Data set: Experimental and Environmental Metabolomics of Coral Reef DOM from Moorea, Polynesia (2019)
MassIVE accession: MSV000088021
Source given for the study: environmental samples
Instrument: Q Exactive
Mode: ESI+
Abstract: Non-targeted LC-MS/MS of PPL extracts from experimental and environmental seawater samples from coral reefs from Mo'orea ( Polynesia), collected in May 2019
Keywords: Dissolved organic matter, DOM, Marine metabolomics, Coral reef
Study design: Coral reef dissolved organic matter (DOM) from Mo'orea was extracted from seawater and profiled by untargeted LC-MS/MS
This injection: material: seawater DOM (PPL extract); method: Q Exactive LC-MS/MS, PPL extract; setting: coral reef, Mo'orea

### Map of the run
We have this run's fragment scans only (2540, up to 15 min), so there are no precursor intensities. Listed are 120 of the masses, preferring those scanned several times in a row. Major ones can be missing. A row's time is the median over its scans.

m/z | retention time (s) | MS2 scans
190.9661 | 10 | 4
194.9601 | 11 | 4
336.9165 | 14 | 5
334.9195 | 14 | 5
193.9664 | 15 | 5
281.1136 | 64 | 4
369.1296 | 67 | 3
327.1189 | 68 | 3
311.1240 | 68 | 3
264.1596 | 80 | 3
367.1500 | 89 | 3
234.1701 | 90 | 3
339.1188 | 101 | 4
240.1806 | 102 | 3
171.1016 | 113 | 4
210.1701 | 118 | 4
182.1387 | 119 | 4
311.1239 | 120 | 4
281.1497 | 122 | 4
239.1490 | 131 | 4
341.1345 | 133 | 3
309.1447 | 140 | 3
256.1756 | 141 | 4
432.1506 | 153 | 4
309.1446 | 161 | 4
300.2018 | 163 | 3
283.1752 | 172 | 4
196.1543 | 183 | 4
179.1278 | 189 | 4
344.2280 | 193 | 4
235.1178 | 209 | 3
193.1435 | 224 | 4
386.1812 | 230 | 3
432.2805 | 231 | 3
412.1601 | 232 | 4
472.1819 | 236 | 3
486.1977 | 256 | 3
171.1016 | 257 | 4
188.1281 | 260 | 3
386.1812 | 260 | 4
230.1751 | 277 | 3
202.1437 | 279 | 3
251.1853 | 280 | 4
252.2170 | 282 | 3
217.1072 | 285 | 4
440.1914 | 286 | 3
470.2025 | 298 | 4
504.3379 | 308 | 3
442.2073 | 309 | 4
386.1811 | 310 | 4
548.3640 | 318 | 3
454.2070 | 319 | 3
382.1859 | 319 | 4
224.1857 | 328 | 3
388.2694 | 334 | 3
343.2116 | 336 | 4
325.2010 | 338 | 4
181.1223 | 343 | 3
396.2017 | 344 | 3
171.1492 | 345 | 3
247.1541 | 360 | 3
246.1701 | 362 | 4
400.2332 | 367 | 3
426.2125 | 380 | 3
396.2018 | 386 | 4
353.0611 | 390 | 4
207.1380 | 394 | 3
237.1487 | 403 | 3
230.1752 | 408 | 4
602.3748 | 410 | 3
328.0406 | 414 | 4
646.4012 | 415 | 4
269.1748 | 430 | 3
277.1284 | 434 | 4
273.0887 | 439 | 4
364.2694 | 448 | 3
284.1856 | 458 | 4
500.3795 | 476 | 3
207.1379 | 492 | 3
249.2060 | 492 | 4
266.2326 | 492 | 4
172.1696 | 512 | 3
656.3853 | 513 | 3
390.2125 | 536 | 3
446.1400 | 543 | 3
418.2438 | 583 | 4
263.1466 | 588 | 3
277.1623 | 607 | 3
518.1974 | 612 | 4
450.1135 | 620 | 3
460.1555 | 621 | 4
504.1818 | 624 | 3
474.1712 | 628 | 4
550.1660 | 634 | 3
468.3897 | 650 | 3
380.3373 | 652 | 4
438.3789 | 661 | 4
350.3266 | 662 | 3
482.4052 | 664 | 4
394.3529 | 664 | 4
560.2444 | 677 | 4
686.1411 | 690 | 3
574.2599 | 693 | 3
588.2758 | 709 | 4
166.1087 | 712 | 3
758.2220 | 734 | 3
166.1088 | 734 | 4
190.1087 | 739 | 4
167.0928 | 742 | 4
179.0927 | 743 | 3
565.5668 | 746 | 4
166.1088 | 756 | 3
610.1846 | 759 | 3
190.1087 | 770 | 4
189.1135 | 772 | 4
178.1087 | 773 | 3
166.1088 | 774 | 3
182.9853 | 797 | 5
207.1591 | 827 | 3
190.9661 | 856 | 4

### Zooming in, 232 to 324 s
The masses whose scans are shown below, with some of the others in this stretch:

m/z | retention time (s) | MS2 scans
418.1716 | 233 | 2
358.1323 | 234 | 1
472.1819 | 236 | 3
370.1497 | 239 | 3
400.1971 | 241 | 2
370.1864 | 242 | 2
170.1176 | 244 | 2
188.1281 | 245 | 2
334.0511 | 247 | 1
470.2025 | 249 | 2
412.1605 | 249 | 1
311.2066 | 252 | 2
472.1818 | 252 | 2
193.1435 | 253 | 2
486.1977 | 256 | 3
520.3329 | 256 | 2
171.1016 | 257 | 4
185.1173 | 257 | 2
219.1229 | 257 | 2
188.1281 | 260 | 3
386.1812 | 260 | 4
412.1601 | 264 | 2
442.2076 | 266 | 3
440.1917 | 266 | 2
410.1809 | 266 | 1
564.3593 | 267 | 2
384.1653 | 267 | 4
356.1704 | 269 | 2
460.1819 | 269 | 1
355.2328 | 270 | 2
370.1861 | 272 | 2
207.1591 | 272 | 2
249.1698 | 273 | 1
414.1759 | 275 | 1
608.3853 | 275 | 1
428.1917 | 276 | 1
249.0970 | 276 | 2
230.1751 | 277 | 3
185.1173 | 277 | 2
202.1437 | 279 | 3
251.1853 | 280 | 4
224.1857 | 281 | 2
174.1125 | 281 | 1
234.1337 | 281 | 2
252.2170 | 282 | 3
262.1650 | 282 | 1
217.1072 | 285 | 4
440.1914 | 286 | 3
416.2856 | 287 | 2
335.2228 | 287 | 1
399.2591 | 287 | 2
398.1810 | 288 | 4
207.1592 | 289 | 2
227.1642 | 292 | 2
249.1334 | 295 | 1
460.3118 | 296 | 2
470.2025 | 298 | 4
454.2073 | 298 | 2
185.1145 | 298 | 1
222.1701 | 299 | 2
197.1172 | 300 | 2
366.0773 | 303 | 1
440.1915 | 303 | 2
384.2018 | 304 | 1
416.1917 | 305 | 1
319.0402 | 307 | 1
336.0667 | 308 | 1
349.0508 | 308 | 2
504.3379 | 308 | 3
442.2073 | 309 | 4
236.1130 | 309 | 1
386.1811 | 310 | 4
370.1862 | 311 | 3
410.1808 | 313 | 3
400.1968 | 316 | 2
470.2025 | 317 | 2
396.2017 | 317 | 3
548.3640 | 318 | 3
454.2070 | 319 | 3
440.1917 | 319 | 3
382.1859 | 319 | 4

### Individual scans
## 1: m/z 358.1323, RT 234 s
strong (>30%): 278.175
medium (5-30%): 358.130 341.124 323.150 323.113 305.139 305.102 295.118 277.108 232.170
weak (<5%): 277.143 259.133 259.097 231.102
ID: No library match. Formula candidates: C16H24NO6S+, score 0.24. Precursor loses SO3 to 278.175.

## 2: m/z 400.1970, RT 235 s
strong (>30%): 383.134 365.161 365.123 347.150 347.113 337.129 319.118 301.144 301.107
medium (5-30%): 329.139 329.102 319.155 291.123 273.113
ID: Likely formula C19H26O8 ([M+NH4]+, ion C19H30NO8+). Confidence 0.95.
Annotated peaks: 273.113 C16H17O4+; 291.123 C16H19O5+; 301.107 C17H17O5+; 301.144 C18H21O4+; 319.118 C17H19O6+; 319.155 C18H23O5+; 329.139 C19H21O5+; 337.129 C17H21O7+

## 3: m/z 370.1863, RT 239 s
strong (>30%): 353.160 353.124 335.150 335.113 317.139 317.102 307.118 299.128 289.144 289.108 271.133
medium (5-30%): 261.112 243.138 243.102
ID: Likely formula C18H24O7 ([M+NH4]+, ion C18H28NO7+). Confidence 0.97.
Annotated peaks: 243.102 C15H15O3+; 243.138 C16H19O2+; 261.112 C15H17O4+; 271.133 C17H19O3+; 289.108 C16H17O5+; 289.144 C17H21O4+; 299.128 C18H19O4+; 307.118 C16H19O6+; 317.139 C18H21O5+ loss of 2 H2O + NH3; 335.150 C18H23O6+ loss of H2O + NH3; 353.160 C18H25O7+ loss of NH3

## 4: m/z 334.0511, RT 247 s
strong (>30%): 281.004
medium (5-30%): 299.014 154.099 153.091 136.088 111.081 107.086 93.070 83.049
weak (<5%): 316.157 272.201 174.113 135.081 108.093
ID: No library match. Formula candidates: C13H17ClNO5S+, score 0.13. Precursor loses H2O + NH3 to 299.014. By mass alone: 111.081 C7H11O+, 107.086 C8H11+, 93.070 C7H9+, 83.049 C5H7O+.

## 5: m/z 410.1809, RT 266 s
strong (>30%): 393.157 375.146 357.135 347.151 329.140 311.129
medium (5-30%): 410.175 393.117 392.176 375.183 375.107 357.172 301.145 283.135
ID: Composition C20H28NO8+; not identified further. This scan alone may not settle the call.

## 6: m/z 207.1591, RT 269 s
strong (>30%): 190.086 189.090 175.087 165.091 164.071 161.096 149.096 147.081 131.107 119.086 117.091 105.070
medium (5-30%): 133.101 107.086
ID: Likely formula C10H22O4 ([M+H]+, ion C10H23O4+).

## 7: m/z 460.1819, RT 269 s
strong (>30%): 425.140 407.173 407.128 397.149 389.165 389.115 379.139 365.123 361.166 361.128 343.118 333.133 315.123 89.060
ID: Likely formula C20H26O11 ([M+NH4]+, ion C20H30NO11+). Confidence 0.90.
Annotated peaks: 89.060 C4H9O2+; 315.123 C18H19O5+; 333.133 C18H21O6+; 343.118 C19H19O6+; 361.128 C19H21O7+; 365.123 C18H21O8+; 379.139 C19H23O8+; 397.149 C19H25O9+ loss of CH5NO2

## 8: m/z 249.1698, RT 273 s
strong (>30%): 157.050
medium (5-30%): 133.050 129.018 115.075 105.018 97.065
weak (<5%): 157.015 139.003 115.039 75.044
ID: Likely formula C12H24O5 ([M+H]+, ion C12H25O5+). Some main peaks are unassigned, so the spectrum may be mixed.

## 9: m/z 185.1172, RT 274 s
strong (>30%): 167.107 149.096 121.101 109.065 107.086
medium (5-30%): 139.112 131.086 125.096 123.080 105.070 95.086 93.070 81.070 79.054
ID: Likely formula C10H16O3 ([M+H]+, ion C10H17O3+). Confidence 0.94.
Annotated peaks: 79.054 C6H7+ loss of C4H10O3; 81.070 C6H9+ loss of C4H8O3; 93.070 C7H9+ loss of C3H8O3; 95.086 C7H11+ loss of C3H6O3; 105.070 C8H9+; 107.086 C8H11+ loss of C2H6O3; 109.065 C7H9O+ loss of C3H8O2; 121.101 C9H13+ loss of CH2O2 + H2O; 123.080 C8H11O+ loss of C2H6O2; 125.096 C8H13O+ loss of C2H4O2; 131.086 C10H11+ loss of 3 H2O; 139.112 C9H15O+ loss of CH2O2; 149.096 C10H13O+ loss of 2 H2O; 167.107 C10H15O2+ loss of H2O
Possible structures for C10H16O3 [M+H]+ (probability): 0.16 3-isopropenyl-6-oxoheptanoic acid, C=C(C)C(CCC(C)=O)CC(=O)O; 0.08 CC(=O)CCCCC1CCC(=O)O1 (in silico); 0.76 none of these

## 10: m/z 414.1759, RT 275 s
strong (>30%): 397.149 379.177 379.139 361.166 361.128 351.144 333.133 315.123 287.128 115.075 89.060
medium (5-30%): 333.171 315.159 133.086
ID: Likely formula C19H24O9 ([M+NH4]+, ion C19H28NO9+). Confidence 0.96.
Annotated peaks: 89.060 C4H9O2+; 115.075 C6H11O2+; 133.086 C6H13O3+; 287.128 C17H19O4+; 315.123 C18H19O5+; 333.133 C18H21O6+; 351.144 C18H23O7+ loss of CH5NO2; 361.128 C19H21O7+ loss of 2 H2O + NH3; 379.139 C19H23O8+ loss of H2O + NH3; 397.149 C19H25O9+ loss of NH3

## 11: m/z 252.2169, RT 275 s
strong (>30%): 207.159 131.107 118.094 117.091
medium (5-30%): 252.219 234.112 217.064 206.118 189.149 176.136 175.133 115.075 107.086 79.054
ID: Likely formula C12H26O4 ([M+NH4]+, ion C12H30NO4+). Confidence 0.92.
Annotated peaks: 79.054 C6H7+; 107.086 C8H11+; 115.075 C6H11O2+; 117.091 C6H13O2+; 131.107 C7H15O2+; 175.133 C9H19O3+; 189.149 C10H21O3+; 207.159 C10H23O4+ loss of C2H7N; 252.219 C12H30NO4+ precursor

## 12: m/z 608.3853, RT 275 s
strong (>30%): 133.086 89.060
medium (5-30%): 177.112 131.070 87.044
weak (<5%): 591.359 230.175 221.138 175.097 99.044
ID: Tentative: HO-PEG13-OH (C26H54O14, [M+NH4]+), C(COCCOCCOCCOCCO)OCCOCCOCCOCCOCCOCCOCCOCCO, or a close isomer.
Annotated peaks: 87.044 C4H7O2+; 89.060 C4H9O2+; 133.086 C6H13O3+; 177.112 C8H17O4+; 221.138 C10H21O5+

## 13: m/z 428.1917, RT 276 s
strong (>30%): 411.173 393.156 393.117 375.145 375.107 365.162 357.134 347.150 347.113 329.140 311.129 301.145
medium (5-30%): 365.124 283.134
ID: Likely formula C20H26O9 ([M+NH4]+, ion C20H30NO9+).

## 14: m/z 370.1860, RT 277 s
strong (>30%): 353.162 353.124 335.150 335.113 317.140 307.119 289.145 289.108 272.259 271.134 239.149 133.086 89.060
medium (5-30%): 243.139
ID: Likely formula C18H24O7 ([M+NH4]+, ion C18H28NO7+). Confidence 0.98.
Annotated peaks: 89.060 C4H9O2+; 133.086 C6H13O3+; 239.149 C10H23O6+ loss of C8H5NO; 243.139 C16H19O2+; 271.134 C17H19O3+; 289.145 C17H21O4+; 307.119 C16H19O6+

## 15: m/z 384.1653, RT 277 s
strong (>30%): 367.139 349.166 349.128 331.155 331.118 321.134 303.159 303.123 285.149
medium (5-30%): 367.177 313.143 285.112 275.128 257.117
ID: Likely formula C18H22O8 ([M+NH4]+, ion C18H26NO8+). Confidence 0.97.
Annotated peaks: 257.117 C16H17O3+; 275.128 C16H19O4+ loss of C2H7NO4; 285.112 C17H17O4+; 303.123 C17H19O5+; 321.134 C17H21O6+ loss of CH5NO2; 331.118 C18H19O6+ loss of 2 H2O + NH3; 349.128 C18H21O7+ loss of H2O + NH3; 367.139 C18H23O8+ loss of NH3

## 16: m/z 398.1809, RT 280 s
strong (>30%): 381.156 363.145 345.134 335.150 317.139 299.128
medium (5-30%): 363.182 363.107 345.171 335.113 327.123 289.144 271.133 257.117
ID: Likely formula C19H24O8 ([M+NH4]+, ion C19H28NO8+). Confidence 0.99.
Annotated peaks: 257.117 C16H17O3+; 271.133 C17H19O3+; 289.144 C17H21O4+ loss of C2H7NO4; 299.128 C18H19O4+; 317.139 C18H21O5+; 327.123 C19H19O5+; 335.113 C17H19O7+; 335.150 C18H23O6+ loss of CH5NO2; 345.134 C19H21O6+ loss of 2 H2O + NH3; 363.145 C19H23O7+ loss of H2O + NH3; 381.156 C19H25O8+ loss of NH3

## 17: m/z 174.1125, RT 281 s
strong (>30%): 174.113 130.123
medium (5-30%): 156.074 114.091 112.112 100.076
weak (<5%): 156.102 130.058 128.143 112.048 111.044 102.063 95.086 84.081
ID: Composition C8H16NO3+; not identified further. Possibly formed in the source. Confidence 0.99.
Annotated peaks: 84.081 C5H10N+ loss of C3H6O3; 95.086 C7H11+ loss of CH5NO3; 100.076 C5H10NO+ loss of C3H6O2; 112.112 C7H14N+ loss of CH2O3; 114.091 C6H12NO+ loss of C2H4O2; 130.123 C7H16NO+ loss of CO2; 174.113 C8H16NO3+ precursor

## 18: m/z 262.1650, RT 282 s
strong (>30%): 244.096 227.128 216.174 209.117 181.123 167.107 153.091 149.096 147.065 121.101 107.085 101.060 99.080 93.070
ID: Likely formula C12H20O5 ([M+NH4]+, ion C12H24NO5+). Confidence 0.91.
Annotated peaks: 93.070 C7H9+; 99.080 C6H11O+ loss of C6H13NO4; 101.060 C5H9O2+ loss of C7H15NO3; 107.085 C8H11+; 121.101 C9H13+; 147.065 C6H11O4+ loss of C6H13NO; 149.096 C10H13O+; 153.091 C9H13O2+; 167.107 C10H15O2+; 181.123 C11H17O2+; 209.117 C12H17O3+ loss of 2 H2O + NH3; 227.128 C12H19O4+ loss of H2O + NH3

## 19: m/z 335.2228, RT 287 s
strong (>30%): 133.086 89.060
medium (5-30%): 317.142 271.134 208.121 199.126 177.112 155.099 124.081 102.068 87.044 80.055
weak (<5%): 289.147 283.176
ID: Likely formula C20H30O4 ([M+H]+, ion C20H31O4+). Confidence 0.75.
Annotated peaks: 87.044 C4H7O2+
Possible structures for C20H30O4 [M+H]+ (probability): 0.27 Prostaglandin J2, CCCCCC(O)C=CC1C(=O)C=CC1CC=CCCCC(=O)O; 0.73 none of these

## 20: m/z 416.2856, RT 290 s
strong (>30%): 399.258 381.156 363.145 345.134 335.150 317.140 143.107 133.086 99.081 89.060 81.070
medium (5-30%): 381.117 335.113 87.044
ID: Likely formula C18H38O9 ([M+NH4]+, ion C18H42NO9+). Some main peaks are unassigned, so the spectrum may be mixed.

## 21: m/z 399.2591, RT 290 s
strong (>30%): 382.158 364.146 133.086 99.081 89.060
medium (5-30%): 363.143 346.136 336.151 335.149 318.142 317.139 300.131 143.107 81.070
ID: Appears at about the same time as scan 20, and together they fit one molecule, C18H38O9, as [M+NH4]+ there and [M+H]+ here. So this ion is probably C18H39O9+.
Annotated peaks: 81.070 C6H9+; 89.060 C4H9O2+; 99.081 C6H11O+; 133.086 C6H13O3+; 143.107 C8H15O2+

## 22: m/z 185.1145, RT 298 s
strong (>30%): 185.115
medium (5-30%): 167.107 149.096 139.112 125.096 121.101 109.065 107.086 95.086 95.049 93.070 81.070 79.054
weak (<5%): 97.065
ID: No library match. No formula scored well. By mass alone: 109.065 C7H9O+.

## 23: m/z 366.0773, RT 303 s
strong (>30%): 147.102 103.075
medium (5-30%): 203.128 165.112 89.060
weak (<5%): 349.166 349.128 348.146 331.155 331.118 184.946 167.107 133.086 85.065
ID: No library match. No formula scored well. By mass alone: 165.112 C7H17O4+, 147.102 C7H15O3+, 103.075 C5H11O2+, 89.060 C4H9O2+.

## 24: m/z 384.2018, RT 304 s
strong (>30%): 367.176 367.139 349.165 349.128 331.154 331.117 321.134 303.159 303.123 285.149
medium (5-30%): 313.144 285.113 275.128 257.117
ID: Likely formula C19H26O7 ([M+NH4]+, ion C19H30NO7+). Confidence 0.99.
Annotated peaks: 257.117 C16H17O3+; 275.128 C16H19O4+; 285.113 C17H17O4+; 285.149 C18H21O3+; 303.123 C17H19O5+; 303.159 C18H23O4+; 313.144 C19H21O4+; 321.134 C17H21O6+; 331.154 C19H23O5+ loss of 2 H2O + NH3; 349.165 C19H25O6+ loss of H2O + NH3; 367.176 C19H27O7+ loss of NH3

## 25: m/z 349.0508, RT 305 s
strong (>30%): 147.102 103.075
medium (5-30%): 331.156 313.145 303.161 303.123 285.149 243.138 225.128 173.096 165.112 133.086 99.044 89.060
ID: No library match. Formula candidates: C14H18ClO6S+, score 0.09. By mass alone: 147.102 C7H15O3+, 133.086 C6H13O3+, 103.075 C5H11O2+, 99.044 C5H7O2+, 89.060 C4H9O2+.

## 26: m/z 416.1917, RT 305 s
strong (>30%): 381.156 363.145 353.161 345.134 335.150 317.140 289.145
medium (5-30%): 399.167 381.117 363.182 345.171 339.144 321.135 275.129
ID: Likely formula C19H26O9 ([M+NH4]+, ion C19H30NO9+).

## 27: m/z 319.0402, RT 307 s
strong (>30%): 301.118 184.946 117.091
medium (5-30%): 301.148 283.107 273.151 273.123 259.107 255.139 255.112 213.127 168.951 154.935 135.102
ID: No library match. No formula scored well. By mass alone: 117.091 C6H13O2+.

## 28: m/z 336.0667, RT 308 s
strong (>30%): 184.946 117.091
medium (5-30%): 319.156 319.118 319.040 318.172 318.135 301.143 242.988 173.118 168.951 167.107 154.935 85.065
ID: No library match. Formula candidates: C13H19ClNO5S+, score 0.21. Precursor loses NH3 to 319.040. By mass alone: 117.091 C6H13O2+, 85.065 C5H9O+.

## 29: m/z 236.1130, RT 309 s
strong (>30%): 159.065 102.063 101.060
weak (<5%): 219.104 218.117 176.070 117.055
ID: [M+NH4]+ of C9H14O6, probably triacetin, CC(=O)OCC(COC(C)=O)OC(C)=O. Confidence 0.73.
Annotated peaks: 101.060 C5H9O2+ loss of C4H9NO4; 159.065 C7H11O4+ loss of C2H7NO2
Possible structures for C9H14O6 [M+NH4]+ (probability): 0.73 triacetin, CC(=O)OCC(COC(C)=O)OC(C)=O; 0.06 1,1-diacetyloxypropan-2-yl acetate, CC(=O)OC(C)C(OC(C)=O)OC(C)=O; 0.21 none of these

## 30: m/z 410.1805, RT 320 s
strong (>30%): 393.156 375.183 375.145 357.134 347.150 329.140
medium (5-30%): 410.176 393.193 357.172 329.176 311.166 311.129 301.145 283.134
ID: Likely formula C20H24O8 ([M+NH4]+, ion C20H28NO8+).

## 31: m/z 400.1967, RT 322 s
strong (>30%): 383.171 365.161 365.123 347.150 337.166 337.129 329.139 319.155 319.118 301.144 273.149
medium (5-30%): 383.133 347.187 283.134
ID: Likely formula C19H26O8 ([M+NH4]+, ion C19H30NO8+). Confidence 0.97.
Annotated peaks: 273.149 C17H21O3+; 283.134 C18H19O3+; 301.144 C18H21O4+; 319.118 C17H19O6+; 319.155 C18H23O5+; 329.139 C19H21O5+; 337.129 C17H21O7+; 347.150 C19H23O6+ loss of 2 H2O + NH3; 383.171 C19H27O8+ loss of NH3

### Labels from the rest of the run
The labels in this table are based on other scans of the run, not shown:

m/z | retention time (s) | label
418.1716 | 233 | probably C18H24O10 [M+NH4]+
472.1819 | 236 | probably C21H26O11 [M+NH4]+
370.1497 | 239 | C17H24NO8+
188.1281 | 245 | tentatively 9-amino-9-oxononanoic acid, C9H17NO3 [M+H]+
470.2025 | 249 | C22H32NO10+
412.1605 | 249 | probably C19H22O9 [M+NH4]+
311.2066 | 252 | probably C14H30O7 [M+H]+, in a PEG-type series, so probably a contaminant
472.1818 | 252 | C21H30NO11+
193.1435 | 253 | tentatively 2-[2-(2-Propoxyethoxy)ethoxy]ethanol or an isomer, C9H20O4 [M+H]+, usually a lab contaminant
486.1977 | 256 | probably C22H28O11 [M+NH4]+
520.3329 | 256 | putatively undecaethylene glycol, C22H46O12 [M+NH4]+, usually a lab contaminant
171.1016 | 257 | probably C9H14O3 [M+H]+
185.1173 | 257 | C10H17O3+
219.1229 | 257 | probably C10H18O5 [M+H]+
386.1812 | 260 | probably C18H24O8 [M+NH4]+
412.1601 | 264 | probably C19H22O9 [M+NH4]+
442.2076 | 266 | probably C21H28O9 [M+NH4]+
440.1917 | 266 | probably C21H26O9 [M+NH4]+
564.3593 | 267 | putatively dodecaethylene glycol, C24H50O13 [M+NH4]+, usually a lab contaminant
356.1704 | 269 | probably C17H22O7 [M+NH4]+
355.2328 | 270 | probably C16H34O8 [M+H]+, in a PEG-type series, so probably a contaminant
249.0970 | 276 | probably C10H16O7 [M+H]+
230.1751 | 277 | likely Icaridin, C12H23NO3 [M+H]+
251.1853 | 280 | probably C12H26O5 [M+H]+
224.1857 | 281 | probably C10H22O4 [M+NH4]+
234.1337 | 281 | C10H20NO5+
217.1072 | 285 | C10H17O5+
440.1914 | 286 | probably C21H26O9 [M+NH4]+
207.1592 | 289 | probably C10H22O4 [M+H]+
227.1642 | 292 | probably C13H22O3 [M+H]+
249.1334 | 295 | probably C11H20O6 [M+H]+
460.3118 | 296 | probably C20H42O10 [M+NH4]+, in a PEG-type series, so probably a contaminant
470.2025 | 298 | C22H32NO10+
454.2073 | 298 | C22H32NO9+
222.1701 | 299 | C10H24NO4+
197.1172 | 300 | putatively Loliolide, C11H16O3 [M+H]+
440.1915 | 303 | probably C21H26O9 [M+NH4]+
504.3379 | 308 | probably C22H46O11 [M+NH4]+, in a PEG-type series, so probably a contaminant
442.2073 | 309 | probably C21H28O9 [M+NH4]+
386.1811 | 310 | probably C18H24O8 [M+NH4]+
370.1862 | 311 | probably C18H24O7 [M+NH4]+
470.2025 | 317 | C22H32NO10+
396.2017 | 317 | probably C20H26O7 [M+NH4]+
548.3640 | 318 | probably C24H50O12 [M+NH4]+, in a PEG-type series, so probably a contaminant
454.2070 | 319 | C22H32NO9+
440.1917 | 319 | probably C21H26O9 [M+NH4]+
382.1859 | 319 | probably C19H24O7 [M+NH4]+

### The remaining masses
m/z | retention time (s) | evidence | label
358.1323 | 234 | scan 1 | unknown
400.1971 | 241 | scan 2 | probably C19H26O8 [M+NH4]+
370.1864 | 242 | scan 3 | probably C18H24O7 [M+NH4]+
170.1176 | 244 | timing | probably [M+H-H2O]+ of the molecule that gives 188.1281 (tentatively 9-amino-9-oxononanoic acid)
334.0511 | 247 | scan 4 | unknown
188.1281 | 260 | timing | probably [M+NH4]+ of the molecule that gives 171.1016 (C9H14O3)
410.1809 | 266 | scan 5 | probably C20H28NO8+
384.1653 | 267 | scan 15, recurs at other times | probably C18H22O8 [M+NH4]+ (perhaps background, or a peak's tail)
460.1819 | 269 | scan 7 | probably C20H26O11 [M+NH4]+
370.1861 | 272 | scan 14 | probably C18H24O7 [M+NH4]+
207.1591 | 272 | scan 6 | probably C10H22O4 [M+H]+
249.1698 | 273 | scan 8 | probably C12H24O5 [M+H]+ (the spectrum may be mixed)
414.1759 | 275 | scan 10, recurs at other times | probably C19H24O9 [M+NH4]+ (perhaps background, or a peak's tail)
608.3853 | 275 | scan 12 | tentatively HO-PEG13-OH or an isomer, C26H54O14 [M+NH4]+, usually a lab contaminant
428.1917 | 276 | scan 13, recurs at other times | probably C20H26O9 [M+NH4]+ (perhaps background, or a peak's tail)
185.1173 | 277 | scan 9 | probably C10H16O3 [M+H]+
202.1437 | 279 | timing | probably [M+NH4]+ of the molecule that gives 185.1173 (C10H16O3)
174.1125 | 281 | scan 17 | C8H16NO3+
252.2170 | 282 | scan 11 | probably C12H26O4 [M+NH4]+
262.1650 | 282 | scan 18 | probably C12H20O5 [M+NH4]+
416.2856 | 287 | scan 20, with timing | probably [M+NH4]+ of the molecule that gives 399.2591 (C18H38O9), in a PEG-type series, so probably a contaminant
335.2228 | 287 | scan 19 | probably C20H30O4 [M+H]+
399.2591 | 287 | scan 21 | probably C18H38O9 [M+H]+, in a PEG-type series, so probably a contaminant
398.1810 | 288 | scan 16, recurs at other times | probably C19H24O8 [M+NH4]+ (perhaps background, or a peak's tail)
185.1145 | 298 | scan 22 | unknown
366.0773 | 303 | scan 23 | unknown
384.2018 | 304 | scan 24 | probably C19H26O7 [M+NH4]+
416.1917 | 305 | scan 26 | probably C19H26O9 [M+NH4]+
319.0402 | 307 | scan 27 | unknown
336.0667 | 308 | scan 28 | unknown
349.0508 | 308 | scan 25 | unknown
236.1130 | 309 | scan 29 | likely triacetin, C9H14O6 [M+NH4]+
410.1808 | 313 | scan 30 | probably C20H24O8 [M+NH4]+
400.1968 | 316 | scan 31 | probably C19H26O8 [M+NH4]+

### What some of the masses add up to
- At 245 s, 2 masses probably come from one molecule, tentatively 9-amino-9-oxononanoic acid (C9H17NO3): 188.1281 [M+H]+ and 170.1176 [M+H-H2O]+.
- At 257 s, 2 masses probably come from one molecule, C9H14O3: 171.1016 [M+H]+ and 188.1281 [M+NH4]+.
- At 277 s, 2 masses probably come from one molecule, C10H16O3: 185.1173 [M+H]+ and 202.1437 [M+NH4]+.
- At 287 s, 2 masses probably come from one molecule, C18H38O9, in a PEG-type series, so probably a contaminant: 399.2591 [M+H]+ and 416.2856 [M+NH4]+.